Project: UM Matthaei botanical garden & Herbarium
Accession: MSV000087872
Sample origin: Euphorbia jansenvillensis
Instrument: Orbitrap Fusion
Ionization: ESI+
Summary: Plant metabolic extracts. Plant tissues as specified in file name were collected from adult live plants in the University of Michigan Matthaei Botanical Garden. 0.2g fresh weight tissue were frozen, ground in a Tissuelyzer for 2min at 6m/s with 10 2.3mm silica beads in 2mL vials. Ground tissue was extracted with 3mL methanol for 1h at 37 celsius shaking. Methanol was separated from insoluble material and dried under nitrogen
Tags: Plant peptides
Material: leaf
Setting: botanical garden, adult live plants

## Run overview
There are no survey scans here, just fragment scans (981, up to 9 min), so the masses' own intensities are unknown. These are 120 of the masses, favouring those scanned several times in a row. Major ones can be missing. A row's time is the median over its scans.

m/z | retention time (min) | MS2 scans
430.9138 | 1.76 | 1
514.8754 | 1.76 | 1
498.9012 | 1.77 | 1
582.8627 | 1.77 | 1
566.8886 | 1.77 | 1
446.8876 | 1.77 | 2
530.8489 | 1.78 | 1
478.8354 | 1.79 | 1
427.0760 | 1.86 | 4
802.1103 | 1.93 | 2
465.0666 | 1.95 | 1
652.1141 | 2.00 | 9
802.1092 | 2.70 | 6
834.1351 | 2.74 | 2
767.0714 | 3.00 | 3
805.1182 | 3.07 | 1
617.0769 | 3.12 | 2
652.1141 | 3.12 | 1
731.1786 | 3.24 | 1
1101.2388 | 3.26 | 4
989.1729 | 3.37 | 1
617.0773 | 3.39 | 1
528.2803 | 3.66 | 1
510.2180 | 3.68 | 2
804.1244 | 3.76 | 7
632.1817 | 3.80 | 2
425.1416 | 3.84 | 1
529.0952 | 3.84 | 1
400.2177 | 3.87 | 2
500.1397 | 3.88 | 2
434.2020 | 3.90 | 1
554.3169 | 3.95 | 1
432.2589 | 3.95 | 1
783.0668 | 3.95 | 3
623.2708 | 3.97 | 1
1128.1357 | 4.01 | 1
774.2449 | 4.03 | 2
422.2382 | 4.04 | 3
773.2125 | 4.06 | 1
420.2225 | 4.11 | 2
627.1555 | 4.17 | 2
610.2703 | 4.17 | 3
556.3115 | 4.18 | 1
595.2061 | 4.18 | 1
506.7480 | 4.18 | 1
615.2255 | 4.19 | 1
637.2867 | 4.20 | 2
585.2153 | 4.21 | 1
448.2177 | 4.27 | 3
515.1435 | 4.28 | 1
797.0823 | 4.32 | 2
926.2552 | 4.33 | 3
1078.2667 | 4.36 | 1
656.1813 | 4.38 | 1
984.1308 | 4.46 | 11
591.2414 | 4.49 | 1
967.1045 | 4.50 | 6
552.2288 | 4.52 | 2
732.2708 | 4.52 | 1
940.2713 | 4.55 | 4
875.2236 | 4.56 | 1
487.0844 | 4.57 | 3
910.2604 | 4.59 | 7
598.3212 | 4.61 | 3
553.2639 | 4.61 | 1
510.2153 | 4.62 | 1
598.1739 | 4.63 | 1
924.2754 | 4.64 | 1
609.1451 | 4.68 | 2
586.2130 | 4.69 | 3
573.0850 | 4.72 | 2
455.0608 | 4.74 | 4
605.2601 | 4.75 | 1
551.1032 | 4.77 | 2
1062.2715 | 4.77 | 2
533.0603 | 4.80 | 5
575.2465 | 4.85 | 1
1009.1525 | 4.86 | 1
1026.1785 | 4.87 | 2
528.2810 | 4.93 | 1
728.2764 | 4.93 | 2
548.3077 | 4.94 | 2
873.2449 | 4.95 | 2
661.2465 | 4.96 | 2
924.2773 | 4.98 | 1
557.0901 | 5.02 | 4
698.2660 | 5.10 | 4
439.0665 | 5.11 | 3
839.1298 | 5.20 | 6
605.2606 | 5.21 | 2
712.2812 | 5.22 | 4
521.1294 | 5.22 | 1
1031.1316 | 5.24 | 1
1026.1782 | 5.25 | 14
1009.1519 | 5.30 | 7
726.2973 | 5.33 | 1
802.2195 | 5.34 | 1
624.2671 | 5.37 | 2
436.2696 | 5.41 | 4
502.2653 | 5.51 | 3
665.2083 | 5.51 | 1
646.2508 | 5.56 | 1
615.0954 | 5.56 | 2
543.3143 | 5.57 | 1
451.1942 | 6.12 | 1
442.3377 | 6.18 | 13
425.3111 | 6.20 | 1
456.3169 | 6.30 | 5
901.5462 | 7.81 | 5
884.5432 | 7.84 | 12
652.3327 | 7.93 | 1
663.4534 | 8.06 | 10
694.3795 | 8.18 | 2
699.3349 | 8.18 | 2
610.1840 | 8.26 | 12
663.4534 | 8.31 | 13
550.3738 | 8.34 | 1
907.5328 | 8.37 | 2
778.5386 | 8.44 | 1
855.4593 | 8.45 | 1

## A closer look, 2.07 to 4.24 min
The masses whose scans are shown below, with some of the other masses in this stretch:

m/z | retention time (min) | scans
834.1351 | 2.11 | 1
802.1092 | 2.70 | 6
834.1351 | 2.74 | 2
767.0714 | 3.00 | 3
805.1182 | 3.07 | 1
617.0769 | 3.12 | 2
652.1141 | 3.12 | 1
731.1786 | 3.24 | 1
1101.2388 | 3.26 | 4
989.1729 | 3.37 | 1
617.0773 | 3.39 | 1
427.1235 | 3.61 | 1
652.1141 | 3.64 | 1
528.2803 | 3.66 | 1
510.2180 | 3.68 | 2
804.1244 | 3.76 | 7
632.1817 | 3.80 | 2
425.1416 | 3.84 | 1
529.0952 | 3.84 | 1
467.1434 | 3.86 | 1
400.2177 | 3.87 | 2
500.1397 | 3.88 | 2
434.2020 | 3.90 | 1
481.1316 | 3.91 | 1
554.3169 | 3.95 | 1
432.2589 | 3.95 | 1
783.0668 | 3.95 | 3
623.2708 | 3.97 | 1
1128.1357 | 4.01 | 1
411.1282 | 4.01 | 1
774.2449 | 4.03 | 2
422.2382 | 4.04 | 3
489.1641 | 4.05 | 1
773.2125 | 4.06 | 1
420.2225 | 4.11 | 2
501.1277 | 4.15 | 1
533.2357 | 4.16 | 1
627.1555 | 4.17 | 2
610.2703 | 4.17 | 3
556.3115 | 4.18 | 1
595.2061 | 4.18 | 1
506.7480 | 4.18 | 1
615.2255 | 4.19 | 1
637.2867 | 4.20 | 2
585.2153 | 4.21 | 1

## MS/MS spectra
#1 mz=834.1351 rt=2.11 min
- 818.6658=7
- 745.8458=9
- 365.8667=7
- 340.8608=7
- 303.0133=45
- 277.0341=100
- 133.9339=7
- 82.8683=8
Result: Ion formula probably C35H32NO23+. (p = 0.67).
Peak formulas, by exact mass:
  277.0341 C13H9O7+

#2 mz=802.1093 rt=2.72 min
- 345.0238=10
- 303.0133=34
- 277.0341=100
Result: Likely formula C34H24O22 ([M+NH4]+, ion C34H28NO22+). (p = 0.99). Likely class: Tannins.
Peak formulas, by exact mass:
  277.0341 C13H9O7+
  345.0238 C16H9O9+
Chance of each structure for C34H24O22 [M+NH4]+:
  53% Pedunculagin, O=C1OCC2OC(O)C3OC(=O)c4cc(O)c(O)c(O)c4-c4c(cc(O)c(O)c4O)C(=O)OC3C2OC(=O)c2cc(O)c(O)c(O)c2-c2c1cc(O)c(O)c2O
  8% Casuariin, O=C1OCC(O)C(C2OC(=O)c3cc(O)c(O)c(O)c3-c3c(O)c(O)c(O)c4c3C(=O)OC2C4O)OC(=O)c2cc(O)c(O)c(O)c2-c2c1cc(O)c(O)c2O
  39% other

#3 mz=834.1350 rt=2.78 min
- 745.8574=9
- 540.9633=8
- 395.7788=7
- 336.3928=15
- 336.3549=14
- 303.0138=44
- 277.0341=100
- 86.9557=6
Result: Ion formula probably C35H32NO23+. This scan alone may not settle the call. (p = 0.78).
Peak formulas, by exact mass:
  277.0341 C13H9O7+

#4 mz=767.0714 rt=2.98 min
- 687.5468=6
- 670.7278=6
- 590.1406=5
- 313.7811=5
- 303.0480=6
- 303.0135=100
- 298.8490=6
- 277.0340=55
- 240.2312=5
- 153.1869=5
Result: Ion formula C34H23O21+; adduct and structure open. (p = 0.92). Likely class: Tannins.
Peak formulas, by exact mass:
  277.0340 C13H9O7+
Chance of each structure for C34H24O22 [M+H-H2O]+:
  17% Pedunculagin, O=C1OCC2OC(O)C3OC(=O)c4cc(O)c(O)c(O)c4-c4c(cc(O)c(O)c4O)C(=O)OC3C2OC(=O)c2cc(O)c(O)c(O)c2-c2c1cc(O)c(O)c2O
  83% other

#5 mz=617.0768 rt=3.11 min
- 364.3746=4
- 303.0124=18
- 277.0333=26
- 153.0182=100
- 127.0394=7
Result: Ion formula C27H21O17+; adduct and structure open. (p = 0.99). Likely class: Tannins.
Peak formulas, by exact mass:
  127.0394 C6H7O3+
  153.0182 C7H5O4+
  277.0333 C13H9O7+

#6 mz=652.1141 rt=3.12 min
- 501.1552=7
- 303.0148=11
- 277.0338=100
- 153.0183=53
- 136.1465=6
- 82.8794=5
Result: Likely formula C27H22O18 ([M+NH4]+, ion C27H26NO18+). (p = 0.98).
Peak formulas, by exact mass:
  153.0183 C7H5O4+
  277.0338 C13H9O7+
Chance of each structure for C27H22O18 [M+NH4]+:
  10% Strictinin, O=C(OC1OC2COC(=O)c3cc(O)c(O)c(O)c3-c3c(cc(O)c(O)c3O)C(=O)OC2C(O)C1O)c1cc(O)c(O)c(O)c1
  5% sanguiin h4, O=C(OC1OC(CO)C(O)C2OC(=O)c3cc(O)c(O)c(O)c3-c3c(cc(O)c(O)c3O)C(=O)OC12)c1cc(O)c(O)c(O)c1
  4% O=C(OC1C(O)OC2COC(=O)c3cc(O)c(O)c(O)c3-c3c(cc(O)c(O)c3O)C(=O)OC2C1O)c1cc(O)c(O)c(O)c1
  4% Hippomannin A, O=CC(OC(=O)c1cc(O)c(O)c(O)c1)C(O)C1OC(=O)c2cc(O)c(O)c(O)c2-c2c(cc(O)c(O)c2O)C(=O)OCC1O
  77% other

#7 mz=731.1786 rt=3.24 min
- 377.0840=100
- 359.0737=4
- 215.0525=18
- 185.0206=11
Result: Ion formula C32H36NaO18+; adduct and structure open. (p = 0.98). Likely class: Organooxygen compounds.
Peak formulas, by exact mass:
  185.0206 C9H6NaO3+
  215.0525 C7H12NaO6+
  359.0737 C16H16NaO8+
  377.0840 C16H18NaO9+

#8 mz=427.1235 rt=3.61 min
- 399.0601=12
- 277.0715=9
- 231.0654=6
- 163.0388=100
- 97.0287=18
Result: Ion formula probably C19H23O11+. (p = 0.87).
Peak formulas, by exact mass:
  97.0287 C5H5O2+
  163.0388 C9H7O3+
  231.0654 C13H11O4+
  277.0715 C14H13O6+

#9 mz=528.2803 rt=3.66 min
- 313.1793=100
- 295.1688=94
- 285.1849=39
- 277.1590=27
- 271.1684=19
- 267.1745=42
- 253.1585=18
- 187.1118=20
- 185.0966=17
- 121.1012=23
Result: Likely formula C26H38O10 ([M+NH4]+, ion C26H42NO10+). (p = 0.99). Likely class: Prenol lipids.
Peak formulas, by exact mass:
  121.1012 C9H13+
  185.0966 C13H13O+
  187.1118 C13H15O+
  253.1585 C18H21O+
  267.1745 C19H23O+
  271.1684 C18H23O2+
  277.1590 C20H21O+
  285.1849 C19H25O2+

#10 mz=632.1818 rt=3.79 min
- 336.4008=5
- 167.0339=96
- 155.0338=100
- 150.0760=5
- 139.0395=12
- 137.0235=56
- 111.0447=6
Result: Likely formula C26H30O17 ([M+NH4]+, ion C26H34NO17+). (p = 0.96).
Peak formulas, by exact mass:
  111.0447 C6H7O2+
  137.0235 C7H5O3+
  139.0395 C7H7O3+
  150.0760 C5H12NO4+
  155.0338 C7H7O4+
  167.0339 C8H7O4+

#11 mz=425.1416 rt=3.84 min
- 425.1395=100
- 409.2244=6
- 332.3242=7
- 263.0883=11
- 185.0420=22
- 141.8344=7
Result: Ion formula probably C18H26NaO10+. (p = 0.88).
Peak formulas, by exact mass:
  185.0420 C6H10NaO5+
  263.0883 C12H16NaO5+
  425.1395 C18H26NaO10+ precursor
Chance of each structure for C18H26O10 [M+Na]+:
  27% COC(=O)C1=COC(OC2OC(CO)C(O)C(O)C2O)C2C(C)=CC(OC)C12
  14% COC(=O)C1=COC(OC2OC(CO)C(O)C(O)C2O)C2(C)C(C)CC(=O)C12
  4% COC(=O)C1=C(C)OC(OC2OC(CO)C(O)C(O)C2O)C2C(CO)=CCC12
  55% other

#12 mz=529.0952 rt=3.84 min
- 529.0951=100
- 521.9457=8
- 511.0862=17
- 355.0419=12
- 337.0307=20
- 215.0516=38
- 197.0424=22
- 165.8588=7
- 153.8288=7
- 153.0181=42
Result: Ion formula C23H22NaO13+; adduct and structure open. (p = 0.94).
Peak formulas, by exact mass:
  153.0181 C7H5O4+
  197.0424 C7H10NaO5+
  337.0307 C16H10NaO7+
  355.0419 C16H12NaO8+
  511.0862 C23H20NaO12+ loss of H2O
  529.0951 C23H22NaO13+ precursor

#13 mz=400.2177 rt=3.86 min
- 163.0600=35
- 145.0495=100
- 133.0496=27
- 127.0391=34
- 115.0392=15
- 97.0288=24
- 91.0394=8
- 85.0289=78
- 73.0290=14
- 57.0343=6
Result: Likely formula C16H30O10 ([M+NH4]+, ion C16H34NO10+). (p = 0.99). Likely class: Fatty Acyls.
Peak formulas, by exact mass:
  57.0343 C3H5O+
  73.0290 C3H5O2+
  85.0289 C4H5O2+
  91.0394 C3H7O3+
  97.0288 C5H5O2+
  115.0392 C5H7O3+
  127.0391 C6H7O3+
  133.0496 C5H9O4+
  145.0495 C6H9O4+
  163.0600 C6H11O5+
Chance of each structure for C16H30O10 [M+NH4]+:
  10% CC(C)CCOC1OC(COC2OCC(O)C(O)C2O)C(O)C(O)C1O
  8% CCCCCOC1OC(COC2OCC(O)C(O)C2O)C(O)C(O)C1O (in silico)
  82% other

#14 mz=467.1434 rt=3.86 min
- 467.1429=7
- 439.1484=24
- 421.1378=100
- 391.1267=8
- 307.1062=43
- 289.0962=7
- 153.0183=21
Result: Precursor loses CO to 439.1484, CH2O2 to 421.1378. Tentative formulas, best first: C24H23N2O8+ 0.37; C17H28N2O11P+ 0.11.

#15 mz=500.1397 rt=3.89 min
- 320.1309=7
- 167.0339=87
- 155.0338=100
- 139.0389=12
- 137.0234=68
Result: Likely formula C21H22O13 ([M+NH4]+, ion C21H26NO13+). (p = 0.99).
Peak formulas, by exact mass:
  137.0234 C7H5O3+
  139.0389 C7H7O3+
  155.0338 C7H7O4+
  167.0339 C8H7O4+
Chance of each structure for C21H22O13 [M+NH4]+:
  15% O=C(O)Cc1c(O)cc(OC2OC(CO)C(O)C(O)C2O)cc1OC(=O)c1ccc(O)c(O)c1
  4% O=C(O)Cc1c(O)cc(O)cc1OC1OC(COC(=O)c2ccc(O)c(O)c2)C(O)C(O)C1O (in silico)
  81% other

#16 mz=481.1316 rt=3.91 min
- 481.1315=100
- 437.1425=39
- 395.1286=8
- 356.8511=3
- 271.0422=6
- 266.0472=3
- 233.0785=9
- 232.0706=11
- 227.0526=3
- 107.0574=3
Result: Likely formula C20H26O12 ([M+Na]+, ion C20H26NaO12+). (p = 0.94). Likely class: Organooxygen compounds.
Peak formulas, by exact mass:
  227.0526 C8H12NaO6+
  232.0706 C11H13NaO4+•
  233.0785 C11H14NaO4+
  271.0422 C9H12NaO8+
  437.1425 C19H26NaO10+ loss of CO2
  481.1315 C20H26NaO12+ precursor
Chance of each structure for C20H26O12 [M+Na]+:
  20% COc1cc(C=CCO)cc(OC)c1OC1OC(COC(=O)CC(=O)O)C(O)C(O)C1O (in silico)
  80% other

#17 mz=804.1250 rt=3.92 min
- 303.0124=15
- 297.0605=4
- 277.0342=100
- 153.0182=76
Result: [M+NH4]+ of C34H26O22; a weak lead is O=C(OC1OC2COC(=O)c3cc(O)c(O)c(O)c3-c3c(cc(O)c(O)c3O)C(=O)OC(C2O)C1OC(=O)c1cc(O)c(O)c(O)c1)c1cc(O)c(O)c(O)c1 or something close to it. (p = 0.52).
Peak formulas, by exact mass:
  153.0182 C7H5O4+
  277.0342 C13H9O7+
  297.0605 C13H13O8+

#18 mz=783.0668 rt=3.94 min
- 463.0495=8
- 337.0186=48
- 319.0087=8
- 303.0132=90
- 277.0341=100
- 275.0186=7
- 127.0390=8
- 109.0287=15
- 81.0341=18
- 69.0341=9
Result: Ion formula C34H23O22+; adduct and structure open. (p = 0.99). Likely class: Tannins.
Peak formulas, by exact mass:
  69.0341 C4H5O+
  81.0341 C5H5O+
  109.0287 C6H5O2+
  127.0390 C6H7O3+
  275.0186 C13H7O7+
  277.0341 C13H9O7+
  337.0186 C14H9O10+
  463.0495 C20H15O13+

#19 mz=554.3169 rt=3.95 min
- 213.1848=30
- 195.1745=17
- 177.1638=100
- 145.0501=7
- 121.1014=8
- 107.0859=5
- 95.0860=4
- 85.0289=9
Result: Likely formula C25H44O12 ([M+NH4]+, ion C25H48NO12+). (p = 0.99).
Peak formulas, by exact mass:
  85.0289 C4H5O2+
  95.0860 C7H11+
  107.0859 C8H11+
  121.1014 C9H13+
  145.0501 C6H9O4+
  177.1638 C13H21+
  195.1745 C13H23O+
  213.1848 C13H25O2+

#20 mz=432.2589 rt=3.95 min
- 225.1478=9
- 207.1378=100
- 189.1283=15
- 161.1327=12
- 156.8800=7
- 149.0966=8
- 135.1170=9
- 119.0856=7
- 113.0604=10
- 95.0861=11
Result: Likely formula C21H34O8 ([M+NH4]+, ion C21H38NO8+). (p = 0.92).
Peak formulas, by exact mass:
  95.0861 C7H11+
  113.0604 C6H9O2+
  119.0856 C9H11+
  135.1170 C10H15+
  149.0966 C10H13O+
  161.1327 C12H17+
  189.1283 C13H17O+
  207.1378 C13H19O2+
  225.1478 C13H21O3+

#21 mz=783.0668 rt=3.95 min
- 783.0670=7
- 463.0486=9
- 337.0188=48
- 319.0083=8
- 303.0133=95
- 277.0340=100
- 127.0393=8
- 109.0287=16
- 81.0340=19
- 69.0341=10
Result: Likely formula C34H22O22 ([M+H]+, ion C34H23O22+). (p = 0.72). Likely class: Tannins.
Peak formulas, by exact mass:
  69.0341 C4H5O+
  81.0340 C5H5O+
  109.0287 C6H5O2+
  127.0393 C6H7O3+
  277.0340 C13H9O7+
  337.0188 C14H9O10+
  463.0486 C20H15O13+
  783.0670 C34H23O22+ precursor

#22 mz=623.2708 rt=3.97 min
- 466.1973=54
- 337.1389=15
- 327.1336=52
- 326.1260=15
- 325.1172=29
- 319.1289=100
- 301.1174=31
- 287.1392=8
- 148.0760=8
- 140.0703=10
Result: Ion formula probably C29H44NaO13+. This ion alone may not settle the call.

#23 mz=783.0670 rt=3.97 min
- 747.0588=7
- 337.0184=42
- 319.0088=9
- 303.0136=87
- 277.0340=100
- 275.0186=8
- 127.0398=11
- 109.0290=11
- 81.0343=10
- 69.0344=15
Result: Likely formula C34H22O22 ([M+H]+, ion C34H23O22+). (p = 0.71). Likely class: Tannins.
Peak formulas, by exact mass:
  69.0344 C4H5O+
  81.0343 C5H5O+
  109.0290 C6H5O2+
  127.0398 C6H7O3+
  275.0186 C13H7O7+
  277.0340 C13H9O7+
  337.0184 C14H9O10+

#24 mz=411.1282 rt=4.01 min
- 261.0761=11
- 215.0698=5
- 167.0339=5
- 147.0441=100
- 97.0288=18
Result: Ion formula C19H23O10+; adduct and structure open. (p = 0.92). Likely class: Cinnamic acids and derivatives.
Peak formulas, by exact mass:
  97.0288 C5H5O2+
  147.0441 C9H7O2+
  167.0339 C8H7O4+
  215.0698 C13H11O3+
  261.0761 C14H13O5+

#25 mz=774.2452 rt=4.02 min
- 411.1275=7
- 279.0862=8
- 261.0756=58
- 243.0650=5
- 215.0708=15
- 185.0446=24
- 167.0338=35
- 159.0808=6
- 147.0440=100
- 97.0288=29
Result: Likely formula C33H40O20 ([M+NH4]+, ion C33H44NO20+). (p = 0.96).
Peak formulas, by exact mass:
  97.0288 C5H5O2+
  147.0440 C9H7O2+
  159.0808 C11H11O+
  167.0338 C8H7O4+
  185.0446 C8H9O5+
  215.0708 C13H11O3+
  243.0650 C14H11O4+
  261.0756 C14H13O5+
  279.0862 C14H15O6+
  411.1275 C19H23O10+

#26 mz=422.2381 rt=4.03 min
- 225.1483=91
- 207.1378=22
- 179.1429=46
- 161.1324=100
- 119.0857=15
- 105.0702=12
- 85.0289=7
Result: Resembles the [M+NH4]+ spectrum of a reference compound (CC1=C(COC2OC(CO)C(O)C(O)C2O)C(C(CO)C(=O)O)CC1, m/z 380.1915); the precursor differs by +C3H6. Likely C19H32O9, observed as [M+NH4]+. The link is tentative.
Peak formulas, by exact mass:
  105.0702 C8H9+
  119.0857 C9H11+
  161.1324 C12H17+
  179.1429 C12H19O+
  207.1378 C13H19O2+
  225.1483 C13H21O3+

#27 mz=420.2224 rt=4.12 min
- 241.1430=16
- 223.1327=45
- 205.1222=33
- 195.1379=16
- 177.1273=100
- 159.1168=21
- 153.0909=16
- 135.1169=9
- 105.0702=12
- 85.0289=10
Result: Likely formula C19H30O9 ([M+NH4]+, ion C19H34NO9+). (p = 0.99).
Peak formulas, by exact mass:
  85.0289 C4H5O2+
  105.0702 C8H9+
  135.1169 C10H15+
  153.0909 C9H13O2+
  159.1168 C12H15+
  177.1273 C12H17O+
  195.1379 C12H19O2+
  205.1222 C13H17O2+
  223.1327 C13H19O3+
  241.1430 C13H21O4+

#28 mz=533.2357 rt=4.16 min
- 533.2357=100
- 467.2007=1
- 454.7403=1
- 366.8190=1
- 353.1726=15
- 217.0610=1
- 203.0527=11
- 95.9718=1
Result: Ion formula probably C26H38NaO10+. (p = 0.88).
Peak formulas, by exact mass:
  203.0527 C6H12NaO6+
  353.1726 C20H26NaO4+
  533.2357 C26H38NaO10+ precursor
Chance of each structure for C26H38O10 [M+Na]+:
  10% CC12CC(=O)C3=C(CCO3)C1CCC13CC(CC(OC4OC(CO)C(O)C(O)C4O)C12)C(O)(CO)C3
  90% other

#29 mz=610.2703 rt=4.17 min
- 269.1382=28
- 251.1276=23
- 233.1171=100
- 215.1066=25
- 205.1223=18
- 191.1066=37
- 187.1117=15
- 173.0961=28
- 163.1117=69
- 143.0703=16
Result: Likely formula C26H40O15 ([M+NH4]+, ion C26H44NO15+). (p = 0.98).
Peak formulas, by exact mass:
  143.0703 C7H11O3+
  163.1117 C11H15O+
  173.0961 C12H13O+
  187.1117 C13H15O+
  191.1066 C12H15O2+
  205.1223 C13H17O2+
  215.1066 C14H15O2+
  233.1171 C14H17O3+
  251.1276 C14H19O4+
  269.1382 C14H21O5+

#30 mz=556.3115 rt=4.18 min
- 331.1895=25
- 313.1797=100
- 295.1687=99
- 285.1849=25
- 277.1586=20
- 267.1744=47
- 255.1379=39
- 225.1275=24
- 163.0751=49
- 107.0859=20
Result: Likely formula C28H42O10 ([M+NH4]+, ion C28H46NO10+). (p = 0.77).
Peak formulas, by exact mass:
  107.0859 C8H11+
  163.0751 C10H11O2+
  225.1275 C16H17O+
  255.1379 C17H19O2+
  267.1744 C19H23O+
  277.1586 C20H21O+
  285.1849 C19H25O2+
  295.1687 C20H23O2+
  331.1895 C20H27O4+

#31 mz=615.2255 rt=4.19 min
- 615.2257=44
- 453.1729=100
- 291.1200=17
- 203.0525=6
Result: Elutes with scan 29, and together they fit one molecule, C26H40O15, as [M+NH4]+ there and [M+Na]+ here. The ion is then C26H40NaO15+.
Peak formulas, by exact mass:
  203.0525 C6H12NaO6+
  291.1200 C14H20NaO5+
  453.1729 C20H30NaO10+
  615.2257 C26H40NaO15+ precursor

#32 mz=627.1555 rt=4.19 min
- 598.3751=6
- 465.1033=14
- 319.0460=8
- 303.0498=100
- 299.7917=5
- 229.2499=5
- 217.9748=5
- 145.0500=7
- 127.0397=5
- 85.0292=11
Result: Likely formula C27H30O17 ([M+H]+, ion C27H31O17+). (p = 0.92). Likely class: Flavonoids.
Peak formulas, by exact mass:
  85.0292 C4H5O2+
  127.0397 C6H7O3+
  145.0500 C6H9O4+
  303.0498 C15H11O7+
  319.0460 C15H11O8+
  465.1033 C21H21O12+
Chance of each structure for C27H30O17 [M+H]+:
  24% q-Gal-glu, O=c1c(OC2OC(CO)C(O)C(O)C2O)c(-c2ccc(O)c(O)c2)oc2cc(OC3OC(CO)C(O)C(O)C3O)cc(O)c12
  7% Quercetin 3-gentiobioside, O=c1c(OC2OC(COC3OC(CO)C(O)C(O)C3O)C(O)C(O)C2O)c(-c2ccc(O)c(O)c2)oc2cc(O)cc(O)c12
  7% Quercetin 3-O-sophoroside, O=c1c(OC2OC(CO)C(O)C(O)C2OC2OC(CO)C(O)C(O)C2O)c(-c2ccc(O)c(O)c2)oc2cc(O)cc(O)c12
  4% Quercetin-3,4'-O-di-beta-glucoside, O=c1c(OC2OC(CO)C(O)C(O)C2O)c(-c2ccc(OC3OC(CO)C(O)C(O)C3O)c(O)c2)oc2cc(O)cc(O)c12
  4% Quercetin 3-beta-laminaribioside, O=c1c(OC2OC(CO)C(O)C(OC3OC(CO)C(O)C(O)C3O)C2O)c(-c2ccc(O)c(O)c2)oc2cc(O)cc(O)c12
  54% other

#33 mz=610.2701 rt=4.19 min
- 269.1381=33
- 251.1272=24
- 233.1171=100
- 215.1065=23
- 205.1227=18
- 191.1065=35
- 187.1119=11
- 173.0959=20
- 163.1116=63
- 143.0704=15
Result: Likely formula C26H40O15 ([M+NH4]+, ion C26H44NO15+). (p = 0.98).
Peak formulas, by exact mass:
  143.0704 C7H11O3+
  163.1116 C11H15O+
  173.0959 C12H13O+
  187.1119 C13H15O+
  191.1065 C12H15O2+
  205.1227 C13H17O2+
  215.1065 C14H15O2+
  233.1171 C14H17O3+
  251.1272 C14H19O4+
  269.1381 C14H21O5+

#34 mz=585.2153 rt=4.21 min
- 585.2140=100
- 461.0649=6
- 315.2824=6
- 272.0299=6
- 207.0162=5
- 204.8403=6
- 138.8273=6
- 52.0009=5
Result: Ion formula C25H38NaO14+; adduct and structure open. This scan alone may not settle the call.

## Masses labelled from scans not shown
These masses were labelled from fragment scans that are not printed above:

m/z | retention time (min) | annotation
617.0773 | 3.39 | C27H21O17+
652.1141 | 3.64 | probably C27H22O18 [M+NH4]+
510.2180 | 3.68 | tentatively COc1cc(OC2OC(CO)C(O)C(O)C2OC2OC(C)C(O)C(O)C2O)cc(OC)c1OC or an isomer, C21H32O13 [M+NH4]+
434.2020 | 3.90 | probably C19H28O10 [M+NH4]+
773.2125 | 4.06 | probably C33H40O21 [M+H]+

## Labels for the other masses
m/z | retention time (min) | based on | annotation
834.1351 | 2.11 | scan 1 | tentatively C35H32NO23+
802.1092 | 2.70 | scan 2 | probably C34H24O22 [M+NH4]+
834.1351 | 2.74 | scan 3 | tentatively C35H32NO23+
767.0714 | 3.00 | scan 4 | C34H23O21+
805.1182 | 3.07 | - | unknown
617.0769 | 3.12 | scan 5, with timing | probably [M+H-H2O]+ of the molecule that gives 652.1141 (C27H22O18)
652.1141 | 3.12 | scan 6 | probably C27H22O18 [M+NH4]+
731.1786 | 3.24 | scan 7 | C32H36NaO18+
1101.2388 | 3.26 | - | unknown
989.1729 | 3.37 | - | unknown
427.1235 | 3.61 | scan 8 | tentatively C19H23O11+
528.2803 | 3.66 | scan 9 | probably C26H38O10 [M+NH4]+
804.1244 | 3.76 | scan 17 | tentatively O=C(OC1OC2COC(=O)c3cc(O)c(O)c(O)c3-c3c(cc(O)c(O)c3O)C(=O)OC(C2O)C1OC(=O)c1cc(O)c(O)c(O)c1)c1cc(O)c(O)c(O)c1 or an isomer, C34H26O22 [M+NH4]+
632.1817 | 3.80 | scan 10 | probably C26H30O17 [M+NH4]+
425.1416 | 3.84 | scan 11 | tentatively C18H26NaO10+
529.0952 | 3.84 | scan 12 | C23H22NaO13+
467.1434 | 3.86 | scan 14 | unknown
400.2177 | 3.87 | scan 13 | probably C16H30O10 [M+NH4]+
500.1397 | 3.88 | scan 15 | probably C21H22O13 [M+NH4]+
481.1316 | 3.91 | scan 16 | probably C20H26O12 [M+Na]+
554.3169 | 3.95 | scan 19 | probably C25H44O12 [M+NH4]+
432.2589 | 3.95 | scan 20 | probably C21H34O8 [M+NH4]+
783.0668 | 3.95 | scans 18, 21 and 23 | probably C34H22O22 [M+H]+
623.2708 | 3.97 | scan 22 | tentatively C29H44NaO13+
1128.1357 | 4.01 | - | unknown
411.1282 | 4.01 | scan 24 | C19H23O10+
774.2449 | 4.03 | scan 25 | probably C33H40O20 [M+NH4]+
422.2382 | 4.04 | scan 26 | probably C19H32O9 [M+NH4]+
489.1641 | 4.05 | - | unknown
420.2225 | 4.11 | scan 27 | probably C19H30O9 [M+NH4]+
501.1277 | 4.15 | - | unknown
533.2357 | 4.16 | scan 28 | tentatively C26H38NaO10+
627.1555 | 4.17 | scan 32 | probably C27H30O17 [M+H]+
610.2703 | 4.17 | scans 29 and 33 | probably C26H40O15 [M+NH4]+
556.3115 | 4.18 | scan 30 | probably C28H42O10 [M+NH4]+
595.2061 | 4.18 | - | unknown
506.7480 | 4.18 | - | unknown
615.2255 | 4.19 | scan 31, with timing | probably [M+Na]+ of the molecule that gives 610.2703 (C26H40O15)
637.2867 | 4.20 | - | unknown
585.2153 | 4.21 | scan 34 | probably C25H38NaO14+

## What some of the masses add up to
- At 3.12 min, 2 masses probably come from one molecule, C27H22O18: 652.1141 [M+NH4]+ and 617.0769 [M+H-H2O]+.
- At 4.17 min, 2 masses probably come from one molecule, C26H40O15: 610.2703 [M+NH4]+ and 615.2255 [M+Na]+.